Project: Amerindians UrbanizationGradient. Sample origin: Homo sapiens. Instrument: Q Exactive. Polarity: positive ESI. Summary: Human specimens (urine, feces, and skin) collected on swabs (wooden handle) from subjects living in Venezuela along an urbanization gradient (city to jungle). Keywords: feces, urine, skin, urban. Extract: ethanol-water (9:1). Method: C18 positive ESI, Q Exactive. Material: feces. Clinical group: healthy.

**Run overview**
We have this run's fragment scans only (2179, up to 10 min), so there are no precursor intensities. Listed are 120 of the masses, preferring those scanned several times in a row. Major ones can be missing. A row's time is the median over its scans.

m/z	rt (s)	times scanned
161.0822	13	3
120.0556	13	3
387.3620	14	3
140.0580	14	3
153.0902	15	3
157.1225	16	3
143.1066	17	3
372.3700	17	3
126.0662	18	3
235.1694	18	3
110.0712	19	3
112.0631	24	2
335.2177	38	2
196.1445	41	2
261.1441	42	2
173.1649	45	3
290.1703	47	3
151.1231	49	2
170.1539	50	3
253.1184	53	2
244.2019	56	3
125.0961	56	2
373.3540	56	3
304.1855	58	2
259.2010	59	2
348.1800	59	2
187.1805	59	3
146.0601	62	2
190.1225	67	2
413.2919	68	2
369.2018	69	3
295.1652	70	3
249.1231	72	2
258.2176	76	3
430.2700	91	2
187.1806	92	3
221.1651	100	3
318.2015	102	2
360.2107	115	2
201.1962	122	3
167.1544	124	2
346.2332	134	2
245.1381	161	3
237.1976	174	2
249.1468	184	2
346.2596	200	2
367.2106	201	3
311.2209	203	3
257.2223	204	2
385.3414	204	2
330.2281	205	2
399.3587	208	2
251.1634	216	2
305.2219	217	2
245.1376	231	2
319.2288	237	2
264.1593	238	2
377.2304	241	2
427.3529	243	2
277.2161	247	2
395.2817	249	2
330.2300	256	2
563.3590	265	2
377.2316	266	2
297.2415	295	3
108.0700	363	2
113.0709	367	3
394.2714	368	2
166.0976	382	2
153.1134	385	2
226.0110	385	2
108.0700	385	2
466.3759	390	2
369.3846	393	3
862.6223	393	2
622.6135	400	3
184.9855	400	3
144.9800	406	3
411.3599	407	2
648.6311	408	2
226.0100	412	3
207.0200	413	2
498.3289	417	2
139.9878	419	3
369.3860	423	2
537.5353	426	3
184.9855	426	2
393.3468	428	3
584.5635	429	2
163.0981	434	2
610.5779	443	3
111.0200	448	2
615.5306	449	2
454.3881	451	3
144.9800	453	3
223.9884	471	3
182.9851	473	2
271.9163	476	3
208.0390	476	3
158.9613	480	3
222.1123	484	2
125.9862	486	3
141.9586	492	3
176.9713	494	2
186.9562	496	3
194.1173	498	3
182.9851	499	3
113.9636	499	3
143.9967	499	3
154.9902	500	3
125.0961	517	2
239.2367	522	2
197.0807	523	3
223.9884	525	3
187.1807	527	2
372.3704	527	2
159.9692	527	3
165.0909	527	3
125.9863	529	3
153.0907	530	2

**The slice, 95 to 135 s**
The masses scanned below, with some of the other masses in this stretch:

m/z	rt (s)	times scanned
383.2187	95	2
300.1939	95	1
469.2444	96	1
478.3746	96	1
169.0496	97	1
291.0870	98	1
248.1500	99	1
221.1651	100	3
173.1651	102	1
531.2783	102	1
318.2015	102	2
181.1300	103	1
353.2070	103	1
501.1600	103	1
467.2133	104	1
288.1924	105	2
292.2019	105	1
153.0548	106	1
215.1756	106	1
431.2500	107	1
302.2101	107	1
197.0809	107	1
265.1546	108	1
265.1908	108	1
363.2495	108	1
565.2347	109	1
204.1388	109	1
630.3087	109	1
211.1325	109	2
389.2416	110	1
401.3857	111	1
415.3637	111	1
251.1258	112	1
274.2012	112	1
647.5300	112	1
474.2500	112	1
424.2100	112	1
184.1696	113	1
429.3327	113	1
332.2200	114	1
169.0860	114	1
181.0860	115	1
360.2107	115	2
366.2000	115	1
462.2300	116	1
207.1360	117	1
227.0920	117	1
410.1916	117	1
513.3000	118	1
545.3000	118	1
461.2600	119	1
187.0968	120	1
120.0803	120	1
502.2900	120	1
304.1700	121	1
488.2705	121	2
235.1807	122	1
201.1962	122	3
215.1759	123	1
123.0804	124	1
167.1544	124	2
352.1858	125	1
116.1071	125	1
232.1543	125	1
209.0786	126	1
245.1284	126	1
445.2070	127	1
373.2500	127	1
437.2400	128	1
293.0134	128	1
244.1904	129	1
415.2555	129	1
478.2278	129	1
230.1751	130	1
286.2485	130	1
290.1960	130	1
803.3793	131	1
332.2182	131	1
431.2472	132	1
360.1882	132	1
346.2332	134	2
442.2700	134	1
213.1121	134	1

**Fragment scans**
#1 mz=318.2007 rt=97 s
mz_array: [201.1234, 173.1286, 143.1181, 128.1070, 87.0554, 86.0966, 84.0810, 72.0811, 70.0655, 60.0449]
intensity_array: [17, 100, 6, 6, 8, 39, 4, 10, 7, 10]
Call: Likely formula C14H27N3O5 ([M+H]+, ion C14H28N3O5+). Confidence 0.98.
Assigned peaks: 201.1234 C9H17N2O3+; 173.1286 C8H17N2O2+; 143.1181 C7H15N2O+; 128.1070 C7H14NO+; 87.0554 C3H7N2O+; 86.0966 C5H12N+; 84.0810 C5H10N+; 72.0811 C4H10N+; 70.0655 C4H8N+; 60.0449 C2H6NO+
Chance of each structure for C14H27N3O5 [M+H]+: Ser-Ile-Val, CCC(C)C(NC(=O)C(N)CO)C(=O)NC(C(=O)O)C(C)C (35%); Ser-Leu-Val, CC(C)CC(NC(=O)C(N)CO)C(=O)NC(C(=O)O)C(C)C (11%); something else (54%)

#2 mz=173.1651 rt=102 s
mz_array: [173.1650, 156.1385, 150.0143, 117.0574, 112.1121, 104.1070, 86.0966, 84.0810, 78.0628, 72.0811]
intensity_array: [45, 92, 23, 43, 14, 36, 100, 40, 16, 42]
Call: Likely formula C9H20N2O ([M+H]+, ion C9H21N2O+). Confidence 0.70.
Assigned peaks: 173.1650 precursor; 156.1385 C9H18NO+; 112.1121 C7H14N+; 104.1070 C5H14NO+; 86.0966 C5H12N+; 84.0810 C5H10N+; 72.0811 C4H10N+

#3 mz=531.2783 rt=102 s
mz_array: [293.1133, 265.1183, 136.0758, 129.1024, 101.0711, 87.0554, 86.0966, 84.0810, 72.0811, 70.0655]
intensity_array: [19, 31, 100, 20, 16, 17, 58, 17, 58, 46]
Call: Tentative composition C22H39N6O9+. This spectrum alone may not be enough to confirm it. Confidence 0.56.
Assigned peaks: 293.1133 C14H17N2O5+; 265.1183 C13H17N2O4+; 136.0758 C8H10NO+; 129.1024 C6H13N2O+; 101.0711 C4H9N2O+; 87.0554 C3H7N2O+; 86.0966 C5H12N+; 84.0810 C5H10N+; 72.0811 C4H10N+; 70.0655 C4H8N+

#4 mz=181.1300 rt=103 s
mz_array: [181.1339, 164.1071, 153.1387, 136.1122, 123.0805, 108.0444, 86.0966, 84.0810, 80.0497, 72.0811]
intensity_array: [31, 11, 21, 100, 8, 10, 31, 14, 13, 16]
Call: Fragments with one fitting formula: 86.0966 C5H12N+, 84.0810 C5H10N+, 72.0811 C4H10N+. Often a marker: 86.0966 (leucine or isoleucine immonium); isomers are possible.

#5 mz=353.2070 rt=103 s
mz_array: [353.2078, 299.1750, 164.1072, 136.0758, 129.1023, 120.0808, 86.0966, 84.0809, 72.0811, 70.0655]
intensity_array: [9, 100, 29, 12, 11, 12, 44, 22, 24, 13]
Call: Ion C18H29N2O5+; neutral C18H28N2O5, RDBE 6; structure open.
Assigned peaks: 353.2078 precursor; 299.1750 C18H23N2O2+; 164.1072 C10H14NO+; 136.0758 C8H10NO+; 129.1023 C6H13N2O+; 120.0808 C8H10N+; 86.0966 C5H12N+; 84.0809 C5H10N+; 72.0811 C4H10N+; 70.0655 C4H8N+

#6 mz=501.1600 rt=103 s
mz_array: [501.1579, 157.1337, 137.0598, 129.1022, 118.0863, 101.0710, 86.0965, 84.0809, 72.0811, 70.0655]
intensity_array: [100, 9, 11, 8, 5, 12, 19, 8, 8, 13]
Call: Fragments with one fitting formula: 118.0863 C5H12NO2+, 101.0710 C4H9N2O+, 86.0965 C5H12N+, 84.0809 C5H10N+, 72.0811 C4H10N+, 70.0655 C4H8N+. Often a marker: 86.0965 (leucine or isoleucine immonium), 84.0809 (lysine or pipecolate immonium), 70.0655 (proline immonium); isomers are possible.

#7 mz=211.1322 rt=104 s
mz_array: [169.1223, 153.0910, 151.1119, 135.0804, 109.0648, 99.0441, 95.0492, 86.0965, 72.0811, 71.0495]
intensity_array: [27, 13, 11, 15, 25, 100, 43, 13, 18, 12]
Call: Mass differences fit C2H2O to 169.1223, C2H4O2 to 151.1119. Fragments with one fitting formula: 86.0965 C5H12N+, 72.0811 C4H10N+, 71.0495 C4H7O+.

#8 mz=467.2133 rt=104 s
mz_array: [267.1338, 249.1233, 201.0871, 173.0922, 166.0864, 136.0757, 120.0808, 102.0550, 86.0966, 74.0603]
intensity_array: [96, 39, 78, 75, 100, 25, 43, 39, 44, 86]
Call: Likely formula C21H30N4O8 ([M+H]+, ion C21H31N4O8+). Confidence 0.99.
Assigned peaks: 267.1338 C13H19N2O4+; 249.1233 C13H17N2O3+; 201.0871 C8H13N2O4+; 173.0922 C7H13N2O3+; 166.0864 C9H12NO2+; 136.0757 C8H10NO+; 120.0808 C8H10N+; 102.0550 C4H8NO2+; 86.0966 C5H12N+; 74.0603 C3H8NO+
Chance of each structure for C21H30N4O8 [M+H]+: CC(N)C(=O)NC(CCC(=O)O)C(=O)NC(C(=O)NC(Cc1ccccc1)C(=O)O)C(C)O (46%); something else (54%)

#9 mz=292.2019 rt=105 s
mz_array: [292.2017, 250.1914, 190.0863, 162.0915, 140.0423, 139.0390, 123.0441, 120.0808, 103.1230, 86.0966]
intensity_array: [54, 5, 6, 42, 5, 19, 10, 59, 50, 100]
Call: Likely formula C16H25N3O2 ([M+H]+, ion C16H26N3O2+). Confidence 0.86.
Assigned peaks: 292.2017 precursor; 250.1914 C14H24N3O+; 190.0863 C11H12NO2+; 162.0915 C10H12NO+; 123.0441 C7H7O2+; 120.0808 C8H10N+; 103.1230 C5H15N2+; 86.0966 C5H12N+
Chance of each structure for C16H25N3O2 [M+H]+: CC(=O)NC(Cc1ccccc1)C(=O)NCCCCCN (in silico) (22%); something else (78%)

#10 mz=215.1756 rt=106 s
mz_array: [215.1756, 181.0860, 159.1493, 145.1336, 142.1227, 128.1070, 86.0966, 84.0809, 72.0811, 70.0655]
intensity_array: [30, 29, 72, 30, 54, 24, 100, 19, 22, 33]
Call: Likely formula C11H22N2O2 ([M+H]+, ion C11H23N2O2+). Confidence 0.95.
Assigned peaks: 215.1756 precursor; 159.1493 C8H19N2O+; 145.1336 C7H17N2O+; 142.1227 C8H16NO+; 128.1070 C7H14NO+; 86.0966 C5H12N+; 84.0809 C5H10N+; 72.0811 C4H10N+; 70.0655 C4H8N+
Chance of each structure for C11H22N2O2 [M+H]+: N-[5-(propanoylamino)pentyl]propanamide, CCC(=O)NCCCCCNC(=O)CC (48%); something else (52%)

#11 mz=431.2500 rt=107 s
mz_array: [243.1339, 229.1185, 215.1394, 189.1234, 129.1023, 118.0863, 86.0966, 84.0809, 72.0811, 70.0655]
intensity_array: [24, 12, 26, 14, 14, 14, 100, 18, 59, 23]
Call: Tentatively CCC(C)C(N)C(=O)NC(C)C(=O)NC(C(=O)NC(CCC(=O)O)C(=O)O)C(C)C or a related isomer (C19H34N4O7, [M+H]+). Confidence 0.51.
Assigned peaks: 243.1339 C11H19N2O4+; 229.1185 C10H17N2O4+; 215.1394 C10H19N2O3+; 189.1234 C8H17N2O3+; 129.1023 C6H13N2O+; 118.0863 C5H12NO2+; 86.0966 C5H12N+; 84.0809 C5H10N+; 72.0811 C4H10N+; 70.0655 C4H8N+

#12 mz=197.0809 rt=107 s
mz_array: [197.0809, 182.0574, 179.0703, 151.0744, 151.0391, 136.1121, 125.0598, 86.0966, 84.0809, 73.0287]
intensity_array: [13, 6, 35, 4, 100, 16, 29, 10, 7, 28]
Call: Level 4: C10H13O4+.
Assigned peaks: 197.0809 precursor; 179.0703 C10H11O3+; 151.0391 C8H7O3+; 125.0598 C7H9O2+; 73.0287 C3H5O2+

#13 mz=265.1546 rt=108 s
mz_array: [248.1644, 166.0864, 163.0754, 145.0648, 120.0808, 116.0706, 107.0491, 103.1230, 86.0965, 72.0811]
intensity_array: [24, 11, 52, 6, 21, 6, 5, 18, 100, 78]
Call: Likely formula C14H20N2O3 ([M+H]+, ion C14H21N2O3+). Confidence 0.97.
Assigned peaks: 166.0864 C9H12NO2+; 163.0754 C10H11O2+; 145.0648 C10H9O+; 120.0808 C8H10N+; 116.0706 C5H10NO2+; 107.0491 C7H7O+; 103.1230 C5H15N2+; 86.0965 C5H12N+; 72.0811 C4H10N+

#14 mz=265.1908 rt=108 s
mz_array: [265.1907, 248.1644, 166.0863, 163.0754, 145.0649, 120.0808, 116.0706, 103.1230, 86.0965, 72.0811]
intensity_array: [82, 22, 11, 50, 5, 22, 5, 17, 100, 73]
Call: The ion is C15H25N2O2+. Confidence 0.98.
Assigned peaks: 265.1907 precursor; 248.1644 C15H22NO2+; 166.0863 C9H12NO2+; 163.0754 C10H11O2+; 145.0649 C10H9O+; 120.0808 C8H10N+; 116.0706 C5H10NO2+; 103.1230 C5H15N2+; 86.0965 C5H12N+; 72.0811 C4H10N+

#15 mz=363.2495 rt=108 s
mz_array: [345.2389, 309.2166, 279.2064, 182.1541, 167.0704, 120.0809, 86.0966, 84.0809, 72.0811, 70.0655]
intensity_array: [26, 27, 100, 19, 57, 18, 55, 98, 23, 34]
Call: Ion C17H35N2O6+; neutral C17H34N2O6, RDBE 2; structure open.
Assigned peaks: 345.2389 C17H33N2O5+; 309.2166 C17H29N2O3+; 279.2064 C16H27N2O2+; 182.1541 C11H20NO+; 167.0704 C9H11O3+; 120.0809 C8H10N+; 86.0966 C5H12N+; 84.0809 C5H10N+; 72.0811 C4H10N+; 70.0655 C4H8N+

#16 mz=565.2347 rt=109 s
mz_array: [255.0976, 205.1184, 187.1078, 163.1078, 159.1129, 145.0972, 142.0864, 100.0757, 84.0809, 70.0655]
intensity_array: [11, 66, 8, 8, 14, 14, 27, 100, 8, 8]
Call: Putatively Aerobactin (C22H36N4O13, [M+H]+): CC(=O)N(O)CCCCC(NC(=O)CC(O)(CC(=O)NC(CCCCN(O)C(C)=O)C(=O)O)C(=O)O)C(=O)O Stereochemistry is not determined.
Assigned peaks: 255.0976 C11H15N2O5+; 205.1184 C8H17N2O4+ from *NC(CCCCN(O)C(C)=O)C(=O)O; 187.1078 C8H15N2O3+; 163.1078 C6H15N2O3+; 159.1129 C7H15N2O2+; 145.0972 C6H13N2O2+; 142.0864 C7H12NO2+; 100.0757 C5H10NO+; 84.0809 C5H10N+

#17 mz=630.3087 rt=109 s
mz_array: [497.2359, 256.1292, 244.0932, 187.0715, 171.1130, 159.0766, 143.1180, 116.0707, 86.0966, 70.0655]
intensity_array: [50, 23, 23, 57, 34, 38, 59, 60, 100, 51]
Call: Likely formula C26H43N7O11 ([M+H]+, ion C26H44N7O11+). Confidence 0.97. Class: Polypeptides.
Assigned peaks: 256.1292 C11H18N3O4+; 187.0715 C7H11N2O4+; 171.1130 C8H15N2O2+; 159.0766 C6H11N2O3+; 143.1180 C7H15N2O+; 116.0707 C5H10NO2+; 86.0966 C5H12N+; 70.0655 C4H8N+

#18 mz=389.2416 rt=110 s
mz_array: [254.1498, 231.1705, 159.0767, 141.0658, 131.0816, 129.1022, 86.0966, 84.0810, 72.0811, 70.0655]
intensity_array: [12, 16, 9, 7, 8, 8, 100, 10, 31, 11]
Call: Likely formula C17H32N4O6 ([M+H]+, ion C17H33N4O6+). Confidence 0.97.
Assigned peaks: 254.1498 C12H20N3O3+; 231.1705 C11H23N2O3+; 159.0767 C6H11N2O3+; 141.0658 C6H9N2O2+; 131.0816 C5H11N2O2+; 129.1022 C6H13N2O+; 86.0966 C5H12N+; 84.0810 C5H10N+; 72.0811 C4H10N+; 70.0655 C4H8N+
Chance of each structure for C17H32N4O6 [M+H]+: CC(C)CC(NC(=O)C(NC(=O)CN)C(C)O)C(=O)NC(C(=O)O)C(C)C (in silico) (16%); something else (84%)

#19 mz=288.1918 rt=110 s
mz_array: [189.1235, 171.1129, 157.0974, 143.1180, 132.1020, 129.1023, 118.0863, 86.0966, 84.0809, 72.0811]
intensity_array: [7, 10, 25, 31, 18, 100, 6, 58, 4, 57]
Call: Likely formula C13H25N3O4 ([M+H]+, ion C13H26N3O4+). Confidence 0.98.
Assigned peaks: 189.1235 C8H17N2O3+; 171.1129 C8H15N2O2+; 157.0974 C7H13N2O2+; 143.1180 C7H15N2O+; 132.1020 C6H14NO2+; 129.1023 C6H13N2O+; 118.0863 C5H12NO2+; 86.0966 C5H12N+; 84.0809 C5H10N+; 72.0811 C4H10N+
Chance of each structure for C13H25N3O4 [M+H]+: Gly-Val-Leu, CC(C)CC(NC(=O)C(NC(=O)CN)C(C)C)C(=O)O (32%); Gly-Val-Ile, CCC(C)C(NC(=O)C(NC(=O)CN)C(C)C)C(=O)O (7%); something else (61%)

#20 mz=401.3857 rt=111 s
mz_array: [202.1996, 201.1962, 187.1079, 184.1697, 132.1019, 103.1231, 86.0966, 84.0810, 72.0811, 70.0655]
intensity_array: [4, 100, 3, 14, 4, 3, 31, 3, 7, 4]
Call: Tentative composition C22H49N4O2+. This ion alone may not settle the call. Confidence 0.67.
Assigned peaks: 201.1962 C11H25N2O+; 184.1697 C11H22NO+; 86.0966 C5H12N+; 72.0811 C4H10N+

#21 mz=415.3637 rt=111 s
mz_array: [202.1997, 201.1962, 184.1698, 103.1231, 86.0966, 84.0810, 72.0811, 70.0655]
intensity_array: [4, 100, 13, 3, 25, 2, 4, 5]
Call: Formula candidates: C22H47N4O3+, score 0.56. The first would be C22H46N4O3 as [M+H]+. Assuming C22H47N4O3+: fragments: 201.1962 C11H25N2O+, 184.1698 C11H22NO+, 86.0966 C5H12N+, 70.0655 C4H8N+.

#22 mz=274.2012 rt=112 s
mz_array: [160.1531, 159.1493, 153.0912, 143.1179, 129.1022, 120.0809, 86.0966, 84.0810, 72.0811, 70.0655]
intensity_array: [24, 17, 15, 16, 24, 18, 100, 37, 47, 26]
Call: The ion is C14H28NO4+. Confidence 0.96.
Assigned peaks: 120.0809 C8H10N+; 86.0966 C5H12N+; 84.0810 C5H10N+; 72.0811 C4H10N+; 70.0655 C4H8N+

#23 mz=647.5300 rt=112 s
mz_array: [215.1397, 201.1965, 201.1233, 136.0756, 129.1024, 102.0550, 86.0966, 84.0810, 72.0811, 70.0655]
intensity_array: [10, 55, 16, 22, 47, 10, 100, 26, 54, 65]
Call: Fragments with one fitting formula: 102.0550 C4H8NO2+, 86.0966 C5H12N+, 84.0810 C5H10N+, 72.0811 C4H10N+, 70.0655 C4H8N+. Often a marker: 86.0966 (leucine or isoleucine immonium), 84.0810 (lysine or pipecolate immonium), 70.0655 (proline immonium); isomers are possible.

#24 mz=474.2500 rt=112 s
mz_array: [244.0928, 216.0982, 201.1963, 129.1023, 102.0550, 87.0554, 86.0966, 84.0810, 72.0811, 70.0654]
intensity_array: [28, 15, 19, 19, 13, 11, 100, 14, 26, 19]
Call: Fragments with one fitting formula: 102.0550 C4H8NO2+, 87.0554 C3H7N2O+, 86.0966 C5H12N+, 84.0810 C5H10N+, 72.0811 C4H10N+, 70.0654 C4H8N+. Often a marker: 86.0966 (leucine or isoleucine immonium), 70.0654 (proline immonium); isomers are possible.

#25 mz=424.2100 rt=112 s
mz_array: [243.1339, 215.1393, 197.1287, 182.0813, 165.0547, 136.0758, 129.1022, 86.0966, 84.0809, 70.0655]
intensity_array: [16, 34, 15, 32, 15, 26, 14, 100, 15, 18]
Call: Tentatively Glu-Leu-Tyr, CC(C)CC(NC(=O)C(N)CCC(=O)O)C(=O)NC(Cc1ccc(O)cc1)C(=O)O or a related isomer (C20H29N3O7, [M+H]+). Confidence 0.52.
Assigned peaks: 243.1339 C11H19N2O4+; 215.1393 C10H19N2O3+; 197.1287 C10H17N2O2+; 182.0813 C9H12NO3+; 165.0547 C9H9O3+; 136.0758 C8H10NO+; 129.1022 C6H13N2O+; 86.0966 C5H12N+; 84.0809 C5H10N+; 70.0655 C4H8N+
Chance of each structure for C20H29N3O7 [M+H]+: Glu-Leu-Tyr, CC(C)CC(NC(=O)C(N)CCC(=O)O)C(=O)NC(Cc1ccc(O)cc1)C(=O)O (7%); Leu-Glu-Tyr, CC(C)CC(N)C(=O)NC(CCC(=O)O)C(=O)NC(Cc1ccc(O)cc1)C(=O)O (5%); Glu-Ile-Tyr, CCC(C)C(NC(=O)C(N)CCC(=O)O)C(=O)NC(Cc1ccc(O)cc1)C(=O)O (4%); Ile-Glu-Tyr, CCC(C)C(N)C(=O)NC(CCC(=O)O)C(=O)NC(Cc1ccc(O)cc1)C(=O)O (3%); something else (81%)

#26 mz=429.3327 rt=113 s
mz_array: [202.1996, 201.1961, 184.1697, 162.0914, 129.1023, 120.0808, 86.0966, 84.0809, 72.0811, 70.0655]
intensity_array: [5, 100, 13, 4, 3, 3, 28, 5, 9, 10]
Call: Formula candidates: C23H45N2O5+, score 0.53. The first would be C23H44N2O5 as [M+H]+. Assuming C23H45N2O5+: fragments: 201.1961 C11H25N2O+, 184.1697 C11H22NO+, 86.0966 C5H12N+, 84.0809 C5H10N+, 72.0811 C4H10N+, 70.0655 C4H8N+.

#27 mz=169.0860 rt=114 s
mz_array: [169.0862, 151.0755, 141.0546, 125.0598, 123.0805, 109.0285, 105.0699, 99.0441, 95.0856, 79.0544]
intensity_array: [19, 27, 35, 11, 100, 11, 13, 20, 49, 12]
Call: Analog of Terrein (CCCC1CC(=O)C(=O)C1=O); mass difference +14.0157, +CH2. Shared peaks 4, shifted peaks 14. So [M+H]+ of C9H12O3. Treat the relationship as a lead only.
Assigned peaks: 169.0862 precursor; 151.0755 C9H11O2+; 125.0598 C7H9O2+; 123.0805 C8H11O+; 109.0285 C6H5O2+; 105.0699 C8H9+; 99.0441 C5H7O2+; 95.0856 C7H11+; 79.0544 C6H7+

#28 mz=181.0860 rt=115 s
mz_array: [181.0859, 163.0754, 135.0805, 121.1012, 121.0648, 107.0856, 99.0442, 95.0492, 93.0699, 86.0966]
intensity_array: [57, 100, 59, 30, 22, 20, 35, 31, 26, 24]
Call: Precursor ion composition C10H13O3+; no structure assigned.
Assigned peaks: 181.0859 precursor; 163.0754 C10H11O2+; 135.0805 C9H11O+; 121.0648 C8H9O+; 107.0856 C8H11+; 99.0442 C5H7O2+; 95.0492 C6H7O+; 93.0699 C7H9+

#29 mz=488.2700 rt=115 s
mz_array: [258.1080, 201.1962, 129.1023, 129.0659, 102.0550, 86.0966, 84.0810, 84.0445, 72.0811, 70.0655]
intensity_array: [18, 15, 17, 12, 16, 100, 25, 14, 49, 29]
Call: Tentative composition C21H38N5O8+. Confidence 0.68.
Assigned peaks: 258.1080 C10H16N3O5+; 201.1962 C11H25N2O+; 129.1023 C6H13N2O+; 129.0659 C5H9N2O2+; 102.0550 C4H8NO2+; 86.0966 C5H12N+; 84.0810 C5H10N+; 84.0445 C4H6NO+; 72.0811 C4H10N+; 70.0655 C4H8N+

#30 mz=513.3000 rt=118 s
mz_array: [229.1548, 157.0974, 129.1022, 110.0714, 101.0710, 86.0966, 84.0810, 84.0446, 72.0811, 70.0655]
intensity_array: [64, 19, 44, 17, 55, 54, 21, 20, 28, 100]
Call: Fragments with one fitting formula: 101.0710 C4H9N2O+, 86.0966 C5H12N+, 84.0810 C5H10N+, 84.0446 C4H6NO+, 72.0811 C4H10N+, 70.0655 C4H8N+. Often a marker: 86.0966 (leucine or isoleucine immonium), 84.0810 (lysine or pipecolate immonium), 84.0446 (glutamate or glutamine fragment); isomers are possible.

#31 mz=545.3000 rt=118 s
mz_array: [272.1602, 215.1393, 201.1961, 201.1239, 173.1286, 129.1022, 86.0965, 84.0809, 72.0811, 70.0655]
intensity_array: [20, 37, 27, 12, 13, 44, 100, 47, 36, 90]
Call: Fragments with one fitting formula: 86.0965 C5H12N+, 84.0809 C5H10N+, 72.0811 C4H10N+, 70.0655 C4H8N+. Often a marker: 86.0965 (leucine or isoleucine immonium), 84.0809 (lysine or pipecolate immonium), 70.0655 (proline immonium); isomers are possible.

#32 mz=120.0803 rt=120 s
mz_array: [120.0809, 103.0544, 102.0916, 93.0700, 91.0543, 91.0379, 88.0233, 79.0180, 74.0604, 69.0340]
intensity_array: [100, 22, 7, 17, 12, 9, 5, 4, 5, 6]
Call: The ion is C8H10N+.

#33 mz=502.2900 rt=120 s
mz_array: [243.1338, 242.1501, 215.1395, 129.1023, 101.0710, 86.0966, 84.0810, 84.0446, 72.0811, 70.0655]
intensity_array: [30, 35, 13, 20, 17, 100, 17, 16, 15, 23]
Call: Tentative composition C22H40N5O8+. Confidence 0.68.
Assigned peaks: 243.1338 C11H19N2O4+; 242.1501 C11H20N3O3+; 215.1395 C10H19N2O3+; 129.1023 C6H13N2O+; 101.0710 C4H9N2O+; 86.0966 C5H12N+; 84.0810 C5H10N+; 84.0446 C4H6NO+; 72.0811 C4H10N+; 70.0655 C4H8N+

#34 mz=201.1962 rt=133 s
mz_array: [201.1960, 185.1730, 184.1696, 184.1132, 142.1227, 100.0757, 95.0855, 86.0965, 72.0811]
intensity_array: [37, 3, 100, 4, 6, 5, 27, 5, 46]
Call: Likely formula C11H24N2O ([M+H]+, ion C11H25N2O+). Confidence 0.98.
Assigned peaks: 201.1960 precursor; 184.1696 C11H22NO+; 142.1227 C8H16NO+; 100.0757 C5H10NO+; 95.0855 C7H11+; 86.0965 C5H12N+; 72.0811 C4H10N+

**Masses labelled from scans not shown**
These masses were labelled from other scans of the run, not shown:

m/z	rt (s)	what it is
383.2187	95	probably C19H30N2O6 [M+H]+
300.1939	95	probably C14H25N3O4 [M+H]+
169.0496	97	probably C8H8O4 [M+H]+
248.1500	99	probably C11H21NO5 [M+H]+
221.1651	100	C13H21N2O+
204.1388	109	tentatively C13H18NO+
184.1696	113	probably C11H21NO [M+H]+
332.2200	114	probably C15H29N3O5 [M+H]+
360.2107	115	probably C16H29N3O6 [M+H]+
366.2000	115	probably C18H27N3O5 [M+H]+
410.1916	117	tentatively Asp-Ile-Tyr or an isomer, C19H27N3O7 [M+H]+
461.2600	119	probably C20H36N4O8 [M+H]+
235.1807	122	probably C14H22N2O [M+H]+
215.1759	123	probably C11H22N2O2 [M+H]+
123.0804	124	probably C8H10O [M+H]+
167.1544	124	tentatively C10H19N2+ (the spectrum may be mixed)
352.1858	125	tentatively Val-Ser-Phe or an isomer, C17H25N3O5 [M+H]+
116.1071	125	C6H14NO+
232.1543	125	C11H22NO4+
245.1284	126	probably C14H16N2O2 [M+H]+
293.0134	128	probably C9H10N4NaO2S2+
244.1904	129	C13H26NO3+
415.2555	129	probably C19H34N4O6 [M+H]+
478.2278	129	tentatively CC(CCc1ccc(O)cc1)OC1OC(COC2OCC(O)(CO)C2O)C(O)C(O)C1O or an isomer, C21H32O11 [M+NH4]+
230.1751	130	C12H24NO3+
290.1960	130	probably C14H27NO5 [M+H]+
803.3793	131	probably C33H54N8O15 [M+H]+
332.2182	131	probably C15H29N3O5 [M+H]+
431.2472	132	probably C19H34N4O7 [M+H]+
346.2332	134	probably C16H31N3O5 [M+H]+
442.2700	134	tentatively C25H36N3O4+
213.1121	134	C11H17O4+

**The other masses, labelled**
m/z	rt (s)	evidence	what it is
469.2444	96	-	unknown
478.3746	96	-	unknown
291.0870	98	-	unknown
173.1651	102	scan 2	probably C9H20N2O [M+H]+
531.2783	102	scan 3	tentatively C22H39N6O9+
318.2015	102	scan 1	probably C14H27N3O5 [M+H]+
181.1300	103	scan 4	unknown
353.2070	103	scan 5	C18H29N2O5+
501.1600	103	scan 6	unknown
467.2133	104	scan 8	probably C21H30N4O8 [M+H]+
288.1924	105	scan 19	probably C13H25N3O4 [M+H]+
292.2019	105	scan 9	probably C16H25N3O2 [M+H]+
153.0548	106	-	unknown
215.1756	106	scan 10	probably C11H22N2O2 [M+H]+
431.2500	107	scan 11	tentatively CCC(C)C(N)C(=O)NC(C)C(=O)NC(C(=O)NC(CCC(=O)O)C(=O)O)C(C)C or an isomer, C19H34N4O7 [M+H]+
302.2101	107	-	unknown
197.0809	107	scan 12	C10H13O4+
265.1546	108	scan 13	probably C14H20N2O3 [M+H]+
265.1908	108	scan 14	C15H25N2O2+
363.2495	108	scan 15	C17H35N2O6+
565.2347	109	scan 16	putatively Aerobactin, C22H36N4O13 [M+H]+
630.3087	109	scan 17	probably C26H43N7O11 [M+H]+
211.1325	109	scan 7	unknown
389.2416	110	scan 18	probably C17H32N4O6 [M+H]+
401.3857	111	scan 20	tentatively C22H49N4O2+
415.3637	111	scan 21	unknown
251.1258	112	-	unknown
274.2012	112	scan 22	C14H28NO4+
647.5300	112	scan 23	unknown
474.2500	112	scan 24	unknown
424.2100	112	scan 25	tentatively Glu-Leu-Tyr or an isomer, C20H29N3O7 [M+H]+
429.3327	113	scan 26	unknown
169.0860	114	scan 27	probably C9H12O3 [M+H]+
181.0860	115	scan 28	C10H13O3+
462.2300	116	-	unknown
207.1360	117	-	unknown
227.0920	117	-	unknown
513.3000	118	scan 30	unknown
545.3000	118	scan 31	unknown
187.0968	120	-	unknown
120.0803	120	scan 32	probably C8H10N+
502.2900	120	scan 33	tentatively C22H40N5O8+
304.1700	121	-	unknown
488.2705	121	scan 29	tentatively C21H38N5O8+
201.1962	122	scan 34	probably C11H24N2O [M+H]+
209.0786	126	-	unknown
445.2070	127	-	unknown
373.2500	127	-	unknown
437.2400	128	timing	probably [M+Na]+ of the molecule that gives 415.2555 (C19H34N4O6)
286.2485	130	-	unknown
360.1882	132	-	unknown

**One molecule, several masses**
- At 129 s, 2 masses probably come from one molecule, C19H34N4O6: 415.2555 [M+H]+ and 437.2400 [M+Na]+.